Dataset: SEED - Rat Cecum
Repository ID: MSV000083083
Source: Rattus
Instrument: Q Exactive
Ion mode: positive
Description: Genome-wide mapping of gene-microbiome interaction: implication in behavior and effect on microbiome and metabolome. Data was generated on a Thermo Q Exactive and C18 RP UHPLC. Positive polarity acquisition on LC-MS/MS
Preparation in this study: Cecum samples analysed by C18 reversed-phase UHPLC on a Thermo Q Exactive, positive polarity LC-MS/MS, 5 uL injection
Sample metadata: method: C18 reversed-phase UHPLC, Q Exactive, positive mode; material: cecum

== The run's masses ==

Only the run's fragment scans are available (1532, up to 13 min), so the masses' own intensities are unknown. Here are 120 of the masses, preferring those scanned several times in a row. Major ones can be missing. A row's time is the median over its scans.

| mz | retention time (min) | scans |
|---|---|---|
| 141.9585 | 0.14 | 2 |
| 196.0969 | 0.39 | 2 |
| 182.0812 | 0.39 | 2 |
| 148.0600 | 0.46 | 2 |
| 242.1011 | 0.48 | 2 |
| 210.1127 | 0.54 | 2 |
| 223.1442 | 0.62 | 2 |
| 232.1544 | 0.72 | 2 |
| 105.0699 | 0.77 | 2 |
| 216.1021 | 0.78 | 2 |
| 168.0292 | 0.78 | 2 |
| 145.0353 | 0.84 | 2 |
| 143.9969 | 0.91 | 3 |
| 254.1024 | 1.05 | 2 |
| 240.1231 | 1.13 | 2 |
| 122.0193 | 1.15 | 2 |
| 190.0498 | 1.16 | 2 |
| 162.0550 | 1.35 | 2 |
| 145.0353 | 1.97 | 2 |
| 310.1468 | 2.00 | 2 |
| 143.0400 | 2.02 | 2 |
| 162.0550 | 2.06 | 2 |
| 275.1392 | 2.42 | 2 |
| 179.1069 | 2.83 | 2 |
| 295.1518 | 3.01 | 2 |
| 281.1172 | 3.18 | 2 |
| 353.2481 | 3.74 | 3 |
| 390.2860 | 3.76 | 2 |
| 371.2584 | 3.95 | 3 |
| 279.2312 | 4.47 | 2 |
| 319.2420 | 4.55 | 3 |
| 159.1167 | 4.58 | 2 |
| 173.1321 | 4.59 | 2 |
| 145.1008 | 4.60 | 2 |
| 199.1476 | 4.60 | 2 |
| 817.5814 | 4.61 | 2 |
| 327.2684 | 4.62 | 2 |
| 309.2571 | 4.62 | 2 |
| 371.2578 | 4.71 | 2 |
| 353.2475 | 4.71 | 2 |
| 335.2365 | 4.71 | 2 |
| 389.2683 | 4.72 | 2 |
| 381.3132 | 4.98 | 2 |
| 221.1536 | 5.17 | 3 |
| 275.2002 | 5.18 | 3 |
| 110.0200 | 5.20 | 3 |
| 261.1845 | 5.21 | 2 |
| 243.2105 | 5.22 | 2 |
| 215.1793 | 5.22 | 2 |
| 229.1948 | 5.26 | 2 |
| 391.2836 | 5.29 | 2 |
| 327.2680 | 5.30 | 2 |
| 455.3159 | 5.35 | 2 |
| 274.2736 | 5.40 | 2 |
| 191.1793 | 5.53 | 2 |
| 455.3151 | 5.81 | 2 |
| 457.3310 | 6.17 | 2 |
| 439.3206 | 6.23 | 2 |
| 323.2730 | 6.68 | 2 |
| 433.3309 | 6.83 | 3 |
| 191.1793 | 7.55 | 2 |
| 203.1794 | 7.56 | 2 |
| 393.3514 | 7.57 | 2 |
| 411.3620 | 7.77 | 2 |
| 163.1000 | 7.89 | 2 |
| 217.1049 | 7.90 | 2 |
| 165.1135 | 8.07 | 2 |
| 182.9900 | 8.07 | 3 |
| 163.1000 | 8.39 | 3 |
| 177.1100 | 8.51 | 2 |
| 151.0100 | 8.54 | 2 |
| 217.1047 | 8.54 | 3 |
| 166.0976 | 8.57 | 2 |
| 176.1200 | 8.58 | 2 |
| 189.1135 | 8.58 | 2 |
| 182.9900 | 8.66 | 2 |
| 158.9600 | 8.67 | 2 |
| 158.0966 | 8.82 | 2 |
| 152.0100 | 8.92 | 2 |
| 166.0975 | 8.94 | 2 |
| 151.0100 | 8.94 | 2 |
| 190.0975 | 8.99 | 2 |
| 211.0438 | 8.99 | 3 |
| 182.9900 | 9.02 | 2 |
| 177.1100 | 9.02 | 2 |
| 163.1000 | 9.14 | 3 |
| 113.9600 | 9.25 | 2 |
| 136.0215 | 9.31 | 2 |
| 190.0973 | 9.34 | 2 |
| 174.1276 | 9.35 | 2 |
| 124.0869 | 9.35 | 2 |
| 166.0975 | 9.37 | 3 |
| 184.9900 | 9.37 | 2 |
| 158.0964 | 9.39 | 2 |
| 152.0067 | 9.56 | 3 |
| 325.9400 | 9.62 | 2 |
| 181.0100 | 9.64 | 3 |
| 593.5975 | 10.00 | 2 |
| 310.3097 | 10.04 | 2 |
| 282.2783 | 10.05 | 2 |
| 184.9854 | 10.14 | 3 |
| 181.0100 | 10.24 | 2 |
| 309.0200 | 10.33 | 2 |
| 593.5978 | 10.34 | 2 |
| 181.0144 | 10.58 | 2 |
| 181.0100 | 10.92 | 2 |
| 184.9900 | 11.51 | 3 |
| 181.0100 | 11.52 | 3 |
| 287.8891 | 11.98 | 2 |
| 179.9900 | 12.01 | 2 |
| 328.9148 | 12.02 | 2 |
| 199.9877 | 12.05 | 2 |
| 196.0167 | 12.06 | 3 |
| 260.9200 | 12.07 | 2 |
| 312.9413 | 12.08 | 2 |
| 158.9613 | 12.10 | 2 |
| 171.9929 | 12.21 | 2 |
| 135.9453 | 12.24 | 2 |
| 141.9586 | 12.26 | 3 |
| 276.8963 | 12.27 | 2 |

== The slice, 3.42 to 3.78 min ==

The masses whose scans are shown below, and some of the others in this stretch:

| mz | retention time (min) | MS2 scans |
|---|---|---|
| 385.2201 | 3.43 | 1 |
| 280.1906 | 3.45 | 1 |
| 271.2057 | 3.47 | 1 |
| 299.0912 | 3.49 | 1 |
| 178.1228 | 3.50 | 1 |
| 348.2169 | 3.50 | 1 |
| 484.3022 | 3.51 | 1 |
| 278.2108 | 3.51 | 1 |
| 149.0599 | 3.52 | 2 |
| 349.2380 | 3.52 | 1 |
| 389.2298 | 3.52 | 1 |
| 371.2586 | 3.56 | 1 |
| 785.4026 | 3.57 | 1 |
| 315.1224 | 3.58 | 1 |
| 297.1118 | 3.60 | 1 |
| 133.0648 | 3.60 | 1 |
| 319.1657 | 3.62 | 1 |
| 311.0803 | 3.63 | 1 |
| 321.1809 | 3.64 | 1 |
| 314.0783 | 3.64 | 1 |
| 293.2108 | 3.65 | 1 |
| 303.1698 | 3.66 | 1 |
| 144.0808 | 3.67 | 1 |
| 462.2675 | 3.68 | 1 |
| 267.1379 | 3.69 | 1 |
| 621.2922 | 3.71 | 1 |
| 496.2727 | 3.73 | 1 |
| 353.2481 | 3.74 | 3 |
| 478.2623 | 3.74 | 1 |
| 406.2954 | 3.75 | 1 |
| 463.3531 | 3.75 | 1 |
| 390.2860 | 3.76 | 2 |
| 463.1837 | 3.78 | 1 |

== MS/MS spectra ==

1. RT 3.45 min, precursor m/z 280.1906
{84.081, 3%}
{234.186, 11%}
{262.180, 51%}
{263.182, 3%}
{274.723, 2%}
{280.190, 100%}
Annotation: C16H26NO3+; most likely C16H25NO3 as [M+H]+. No structure assigned. (p = 0.73).
Ranked candidates for C16H25NO3 [M+H]+: CC(C)C1C2C(=O)OC1C1(O)N(C)CC3CCC2C31C: 0.08; CC1CC2CC(=O)C3CCC[N+]4([O-])CCCC2(O)C34C1: 0.06; CC1C[N+]2([O-])CCCC23CCC2CCC(=O)CC23C1O: 0.06; CC(C)C1C2OC(=O)C1C1(O)CCC3CN(C)C2C31C: 0.04; other: 0.76
Fragment ions: 84.081 C5H10N+; 234.186 C15H24NO+; 262.180 C16H24NO2+; 280.190 precursor

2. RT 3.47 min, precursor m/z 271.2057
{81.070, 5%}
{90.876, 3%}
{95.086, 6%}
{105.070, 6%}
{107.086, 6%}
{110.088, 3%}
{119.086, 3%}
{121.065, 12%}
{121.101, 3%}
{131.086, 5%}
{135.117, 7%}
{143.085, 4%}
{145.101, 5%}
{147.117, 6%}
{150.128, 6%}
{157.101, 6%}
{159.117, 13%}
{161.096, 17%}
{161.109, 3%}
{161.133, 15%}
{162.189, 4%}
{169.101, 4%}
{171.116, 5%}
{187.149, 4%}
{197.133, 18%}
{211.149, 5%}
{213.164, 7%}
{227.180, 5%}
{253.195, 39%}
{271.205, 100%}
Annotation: Composition C19H27O+; not identified further. (p = 1.00).
Fragment ions: 81.070 C6H9+; 95.086 C7H11+; 105.070 C8H9+; 107.086 C8H11+; 119.086 C9H11+; 121.065 C8H9O+; 121.101 C9H13+; 131.086 C10H11+; 135.117 C10H15+; 143.085 C11H11+; 145.101 C11H13+; 147.117 C11H15+; 157.101 C12H13+; 159.117 C12H15+; 161.096 C11H13O+; 161.133 C12H17+; 169.101 C13H13+; 171.116 C13H15+; 197.133 C15H17+; 211.149 C16H19+; 213.164 C16H21+; 227.180 C17H23+; 253.195 C19H25+; 271.205 precursor

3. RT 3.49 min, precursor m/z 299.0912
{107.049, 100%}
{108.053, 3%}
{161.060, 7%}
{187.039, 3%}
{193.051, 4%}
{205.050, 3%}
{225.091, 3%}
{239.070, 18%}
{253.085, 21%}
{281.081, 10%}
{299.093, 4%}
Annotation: Composition C17H15O5+; not identified further. (p = 1.00).
Fragment ions: 107.049 C7H7O+; 161.060 C10H9O2+; 239.070 C15H11O3+; 253.085 C16H13O3+; 281.081 C17H13O4+; 299.093 precursor

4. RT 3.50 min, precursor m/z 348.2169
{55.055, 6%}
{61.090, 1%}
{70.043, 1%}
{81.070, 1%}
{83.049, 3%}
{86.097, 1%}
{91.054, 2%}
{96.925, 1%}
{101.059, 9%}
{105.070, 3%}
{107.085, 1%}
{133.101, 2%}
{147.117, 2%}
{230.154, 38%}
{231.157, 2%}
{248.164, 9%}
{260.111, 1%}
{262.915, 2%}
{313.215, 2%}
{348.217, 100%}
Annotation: Tentative composition C20H30NO4+. (p = 0.89).
Fragment ions: 55.055 C4H7+; 83.049 C5H7O+; 91.054 C7H7+; 101.059 C5H9O2+; 105.070 C8H9+; 133.101 C10H13+; 147.117 C11H15+; 230.154 C15H20NO+; 248.164 C15H22NO2+; 348.217 precursor

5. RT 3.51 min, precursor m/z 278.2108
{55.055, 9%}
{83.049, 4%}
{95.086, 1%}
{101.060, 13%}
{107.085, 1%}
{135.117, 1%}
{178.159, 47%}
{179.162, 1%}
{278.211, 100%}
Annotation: Composition C17H28NO2+; not identified further. (p = 1.00).
Fragment ions: 55.055 C4H7+; 83.049 C5H7O+; 101.060 C5H9O2+; 178.159 C12H20N+; 278.211 precursor

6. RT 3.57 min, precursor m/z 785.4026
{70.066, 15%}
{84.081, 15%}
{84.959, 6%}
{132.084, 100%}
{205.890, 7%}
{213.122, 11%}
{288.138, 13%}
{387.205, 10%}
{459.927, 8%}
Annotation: C38H57N8O8S+; most likely C38H56N8O8S as [M+H]+. No structure assigned. (p = 0.76).
Ranked candidates for C38H56N8O8S [M+H]+: CSCCC(C(=O)NC(CCC(N)=O)C(=O)NC(C(=O)NC(Cc1c[nH]c2ccccc12)C(=O)N1CCCC1C(=O)N1CCCC1C(=O)O)C(C)C)N(C)C (in silico): 0.10; other: 0.90
Fragment ions: 70.066 C4H8N+; 84.081 C5H10N+; 132.084 C6H14NS+

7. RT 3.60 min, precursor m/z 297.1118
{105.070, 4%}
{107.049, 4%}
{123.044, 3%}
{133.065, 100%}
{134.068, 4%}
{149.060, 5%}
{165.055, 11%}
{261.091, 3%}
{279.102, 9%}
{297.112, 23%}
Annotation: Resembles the [M+H-H2O]+ spectrum of Enterolactone (O=C1OCC(Cc2cccc(O)c2)C1Cc1cccc(O)c1, m/z 281.1172); the precursor differs by +O. Ion formula C18H17O4+. Likely change: an extra oxygen (hydroxylated or oxidized form).
Fragment ions: 105.070 C8H9+; 107.049 C7H7O+; 123.044 C7H7O2+; 133.065 C9H9O+; 149.060 C9H9O2+; 165.055 C9H9O3+; 261.091 C18H13O2+; 279.102 C18H15O3+; 297.112 precursor

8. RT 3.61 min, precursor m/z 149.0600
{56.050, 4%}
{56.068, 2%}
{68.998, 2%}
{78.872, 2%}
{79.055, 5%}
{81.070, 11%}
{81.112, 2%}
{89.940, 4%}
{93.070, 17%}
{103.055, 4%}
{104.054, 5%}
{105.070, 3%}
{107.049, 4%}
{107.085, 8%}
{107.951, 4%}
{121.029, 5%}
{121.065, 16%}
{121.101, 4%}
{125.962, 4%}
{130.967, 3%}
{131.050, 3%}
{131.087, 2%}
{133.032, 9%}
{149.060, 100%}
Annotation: Composition C9H9O2+; not identified further. (p = 1.00).
Fragment ions: 68.998 C3HO2+; 79.055 C6H7+; 93.070 C7H9+; 103.055 C8H7+; 105.070 C8H9+; 107.049 C7H7O+; 121.029 C7H5O2+; 121.065 C8H9O+; 149.060 precursor

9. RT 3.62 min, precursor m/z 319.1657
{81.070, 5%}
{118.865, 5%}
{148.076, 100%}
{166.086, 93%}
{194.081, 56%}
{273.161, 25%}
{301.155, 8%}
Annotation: C17H23N2O4+; most likely C17H22N2O4 as [M+H]+. No structure assigned. (p = 0.95).
Fragment ions: 81.070 C6H9+; 148.076 C9H10NO+; 166.086 C9H12NO2+; 194.081 C10H12NO3+; 273.161 C16H21N2O2+; 301.155 C17H21N2O3+

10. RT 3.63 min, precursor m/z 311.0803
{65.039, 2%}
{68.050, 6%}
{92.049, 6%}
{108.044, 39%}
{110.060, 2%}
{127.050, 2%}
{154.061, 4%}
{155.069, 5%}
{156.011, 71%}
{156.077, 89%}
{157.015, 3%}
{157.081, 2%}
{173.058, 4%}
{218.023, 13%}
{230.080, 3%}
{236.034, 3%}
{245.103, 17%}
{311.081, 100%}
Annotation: C12H14N4O4S, seen as [M+H]+. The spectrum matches Sulfadimethoxine, COc1cc(NS(=O)(=O)c2ccc(N)cc2)nc(OC)n1 (MSI level 2). Ambiguous: Sulfadoxine (COc1ncnc(NS(=O)(=O)c2ccc(N)cc2)c1OC) fits too.
Fragment ions: 65.039 C5H5+; 92.049 C6H6N+; 108.044 C6H6NO+; 110.060 C6H8NO+; 127.050 C5H7N2O2+; 154.061 C6H8N3O2+; 156.011 C6H6NO2S+; 156.077 C6H10N3O2+; 218.023 C6H8N3O4S+; 245.103 C12H13N4O2+; 311.081 precursor

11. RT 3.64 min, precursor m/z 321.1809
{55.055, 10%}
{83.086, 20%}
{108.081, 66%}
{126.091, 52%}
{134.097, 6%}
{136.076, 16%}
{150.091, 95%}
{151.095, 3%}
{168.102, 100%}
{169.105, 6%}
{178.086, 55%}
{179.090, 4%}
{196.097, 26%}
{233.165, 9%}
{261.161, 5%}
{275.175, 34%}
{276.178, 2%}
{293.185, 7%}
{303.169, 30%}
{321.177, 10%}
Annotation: C17H25N2O4+; most likely C17H24N2O4 as [M+H]+. No structure assigned. (p = 0.92).
Fragment ions: 55.055 C4H7+; 83.086 C6H11+; 108.081 C7H10N+; 126.091 C7H12NO+; 134.097 C9H12N+; 136.076 C8H10NO+; 150.091 C9H12NO+; 168.102 C9H14NO2+; 178.086 C10H12NO2+; 196.097 C10H14NO3+; 233.165 C14H21N2O+; 275.175 C16H23N2O2+; 293.185 C16H25N2O3+; 303.169 C17H23N2O3+

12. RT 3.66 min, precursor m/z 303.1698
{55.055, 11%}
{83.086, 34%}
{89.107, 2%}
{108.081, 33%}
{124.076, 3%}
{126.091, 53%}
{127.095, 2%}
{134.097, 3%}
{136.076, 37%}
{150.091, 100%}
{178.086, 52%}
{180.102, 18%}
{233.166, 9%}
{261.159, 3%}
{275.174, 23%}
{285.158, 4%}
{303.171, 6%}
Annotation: Elutes with scan 11, and together they fit one molecule, C17H24N2O4, as [M+H]+ there and [M+H-H2O]+ here. The ion is then C17H23N2O3+.
Fragment ions: 55.055 C4H7+; 83.086 C6H11+; 108.081 C7H10N+; 126.091 C7H12NO+; 136.076 C8H10NO+; 150.091 C9H12NO+; 178.086 C10H12NO2+; 180.102 C10H14NO2+; 233.166 C14H21N2O+; 275.174 C16H23N2O2+; 303.171 precursor

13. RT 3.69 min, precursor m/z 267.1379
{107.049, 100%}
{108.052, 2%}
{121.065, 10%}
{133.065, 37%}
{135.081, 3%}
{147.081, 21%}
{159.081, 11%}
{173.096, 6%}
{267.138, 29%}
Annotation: Composition C18H19O2+; not identified further. (p = 1.00).
Fragment ions: 107.049 C7H7O+; 121.065 C8H9O+; 133.065 C9H9O+; 147.081 C10H11O+; 159.081 C11H11O+; 173.096 C12H13O+; 267.138 precursor

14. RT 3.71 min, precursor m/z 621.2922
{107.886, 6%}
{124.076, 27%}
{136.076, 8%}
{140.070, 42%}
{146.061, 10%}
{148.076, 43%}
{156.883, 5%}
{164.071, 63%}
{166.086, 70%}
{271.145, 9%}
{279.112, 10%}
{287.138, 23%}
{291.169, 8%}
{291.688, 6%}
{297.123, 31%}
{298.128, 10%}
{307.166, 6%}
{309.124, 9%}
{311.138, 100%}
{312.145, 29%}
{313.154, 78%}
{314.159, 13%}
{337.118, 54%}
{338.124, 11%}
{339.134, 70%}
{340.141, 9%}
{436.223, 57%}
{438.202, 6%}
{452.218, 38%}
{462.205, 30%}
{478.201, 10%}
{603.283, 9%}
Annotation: C33H41N4O8+; most likely C33H40N4O8 as [M+H]+. No structure assigned. (p = 0.97).
Fragment ions: 124.076 C7H10NO+; 136.076 C8H10NO+; 140.070 C7H10NO2+; 146.061 C9H8NO+; 148.076 C9H10NO+; 164.071 C9H10NO2+; 166.086 C9H12NO2+; 271.145 C16H19N2O2+; 279.112 C17H15N2O2+; 287.138 C16H19N2O3+; 297.123 C17H17N2O3+; 307.166 C16H23N2O4+; 309.124 C18H17N2O3+; 311.138 C18H19N2O3+; 312.145 C15H22NO6+; 313.154 C18H21N2O3+; 337.118 C19H17N2O4+; 338.124 C16H20NO7+; 339.134 C19H19N2O4+; 436.223 C25H30N3O4+; 438.202 C24H28N3O5+; 452.218 C25H30N3O5+; 462.205 C31H28NO3+; 478.201 C31H28NO4+; 603.283 C33H39N4O7+

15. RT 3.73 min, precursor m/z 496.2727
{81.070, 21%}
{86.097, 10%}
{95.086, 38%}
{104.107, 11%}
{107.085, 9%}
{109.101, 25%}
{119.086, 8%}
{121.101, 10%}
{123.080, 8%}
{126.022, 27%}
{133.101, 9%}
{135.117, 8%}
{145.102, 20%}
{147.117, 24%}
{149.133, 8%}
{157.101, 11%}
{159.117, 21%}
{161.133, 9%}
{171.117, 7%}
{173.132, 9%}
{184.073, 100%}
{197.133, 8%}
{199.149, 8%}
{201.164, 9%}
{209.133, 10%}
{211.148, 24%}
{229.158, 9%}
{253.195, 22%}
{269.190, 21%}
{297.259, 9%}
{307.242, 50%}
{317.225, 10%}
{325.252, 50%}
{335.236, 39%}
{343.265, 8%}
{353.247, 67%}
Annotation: Level 4: C26H42NO6S+.
Fragment ions: 81.070 C6H9+; 86.097 C5H12N+; 95.086 C7H11+; 104.107 C5H14NO+; 107.085 C8H11+; 109.101 C8H13+; 119.086 C9H11+; 121.101 C9H13+; 123.080 C8H11O+; 126.022 C2H8NO3S+; 133.101 C10H13+; 135.117 C10H15+; 145.102 C11H13+; 147.117 C11H15+; 149.133 C11H17+; 157.101 C12H13+; 159.117 C12H15+; 161.133 C12H17+; 171.117 C13H15+; 173.132 C13H17+; 197.133 C15H17+; 199.149 C15H19+; 201.164 C15H21+; 209.133 C16H17+; 211.148 C16H19+; 229.158 C16H21O+; 253.195 C19H25+; 269.190 C19H25O+; 307.242 C23H31+; 317.225 C24H29+; 325.252 C23H33O+; 335.236 C24H31O+; 343.265 C23H35O2+; 353.247 C24H33O2+

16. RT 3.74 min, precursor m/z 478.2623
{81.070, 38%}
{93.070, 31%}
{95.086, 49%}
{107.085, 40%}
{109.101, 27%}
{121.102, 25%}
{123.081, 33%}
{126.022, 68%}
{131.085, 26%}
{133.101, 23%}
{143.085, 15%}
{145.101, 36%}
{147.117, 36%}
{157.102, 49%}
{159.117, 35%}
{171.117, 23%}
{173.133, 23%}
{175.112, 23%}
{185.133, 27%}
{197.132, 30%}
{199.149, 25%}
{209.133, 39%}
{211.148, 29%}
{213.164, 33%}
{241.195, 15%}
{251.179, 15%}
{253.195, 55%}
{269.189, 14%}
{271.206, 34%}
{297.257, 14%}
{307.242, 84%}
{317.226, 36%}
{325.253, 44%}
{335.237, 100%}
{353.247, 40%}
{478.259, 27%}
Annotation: Composition C26H40NO5S+; not identified further. (p = 1.00).
Fragment ions: 81.070 C6H9+; 93.070 C7H9+; 95.086 C7H11+; 107.085 C8H11+; 109.101 C8H13+; 121.102 C9H13+; 123.081 C8H11O+; 126.022 C2H8NO3S+; 131.085 C10H11+; 133.101 C10H13+; 143.085 C11H11+; 145.101 C11H13+; 147.117 C11H15+; 157.102 C12H13+; 159.117 C12H15+; 171.117 C13H15+; 173.133 C13H17+; 175.112 C12H15O+; 185.133 C14H17+; 197.132 C15H17+; 199.149 C15H19+; 209.133 C16H17+; 211.148 C16H19+; 213.164 C16H21+; 241.195 C18H25+; 251.179 C19H23+; 253.195 C19H25+; 269.189 C19H25O+; 271.206 C19H27O+; 297.257 C22H33+; 307.242 C23H31+; 317.226 C24H29+; 325.253 C23H33O+; 335.237 C24H31O+; 353.247 C24H33O2+; 478.259 precursor

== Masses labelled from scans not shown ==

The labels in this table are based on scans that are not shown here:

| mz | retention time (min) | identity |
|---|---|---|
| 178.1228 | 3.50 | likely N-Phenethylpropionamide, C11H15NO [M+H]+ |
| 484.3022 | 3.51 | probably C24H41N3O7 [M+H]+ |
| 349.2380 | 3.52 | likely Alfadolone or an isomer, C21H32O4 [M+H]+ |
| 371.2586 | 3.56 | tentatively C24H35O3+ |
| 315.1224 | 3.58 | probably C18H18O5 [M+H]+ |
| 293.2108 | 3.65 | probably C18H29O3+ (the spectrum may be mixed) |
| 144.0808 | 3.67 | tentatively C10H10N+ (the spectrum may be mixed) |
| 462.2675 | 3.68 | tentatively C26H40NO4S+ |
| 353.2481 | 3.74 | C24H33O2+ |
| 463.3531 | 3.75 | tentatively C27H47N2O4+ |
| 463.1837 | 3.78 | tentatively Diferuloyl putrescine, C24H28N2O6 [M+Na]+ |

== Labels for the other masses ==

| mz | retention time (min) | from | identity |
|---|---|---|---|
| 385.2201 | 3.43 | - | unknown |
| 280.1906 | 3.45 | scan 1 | probably C16H25NO3 [M+H]+ |
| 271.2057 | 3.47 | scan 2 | C19H27O+ |
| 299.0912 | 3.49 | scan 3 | C17H15O5+ |
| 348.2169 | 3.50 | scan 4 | tentatively C20H30NO4+ |
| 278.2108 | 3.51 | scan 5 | C17H28NO2+ |
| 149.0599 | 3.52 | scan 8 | C9H9O2+ |
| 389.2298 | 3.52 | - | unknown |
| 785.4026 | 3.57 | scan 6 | probably C38H56N8O8S [M+H]+ |
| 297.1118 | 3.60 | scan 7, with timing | probably [M+H-H2O]+ of the molecule that gives 315.1224 (C18H18O5) |
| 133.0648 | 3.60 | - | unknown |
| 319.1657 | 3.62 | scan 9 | probably C17H22N2O4 [M+H]+ |
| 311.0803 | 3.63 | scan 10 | putatively Sulfadimethoxine or an isomer, C12H14N4O4S [M+H]+, often an added standard |
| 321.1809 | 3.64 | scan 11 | probably C17H24N2O4 [M+H]+ |
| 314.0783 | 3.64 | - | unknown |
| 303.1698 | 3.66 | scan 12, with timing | probably [M+H-H2O]+ of the molecule that gives 321.1809 (C17H24N2O4) |
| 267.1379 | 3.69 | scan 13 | C18H19O2+ |
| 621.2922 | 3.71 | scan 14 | probably C33H40N4O8 [M+H]+ |
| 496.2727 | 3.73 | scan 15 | C26H42NO6S+ |
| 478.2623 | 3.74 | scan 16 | C26H40NO5S+ |
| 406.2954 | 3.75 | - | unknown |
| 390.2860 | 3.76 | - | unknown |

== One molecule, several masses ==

- At 3.58 min, 2 masses probably come from one molecule, C18H18O5: 315.1224 [M+H]+ and 297.1118 [M+H-H2O]+.
- At 3.64 min, 2 masses probably come from one molecule, C17H24N2O4: 321.1809 [M+H]+ and 303.1698 [M+H-H2O]+.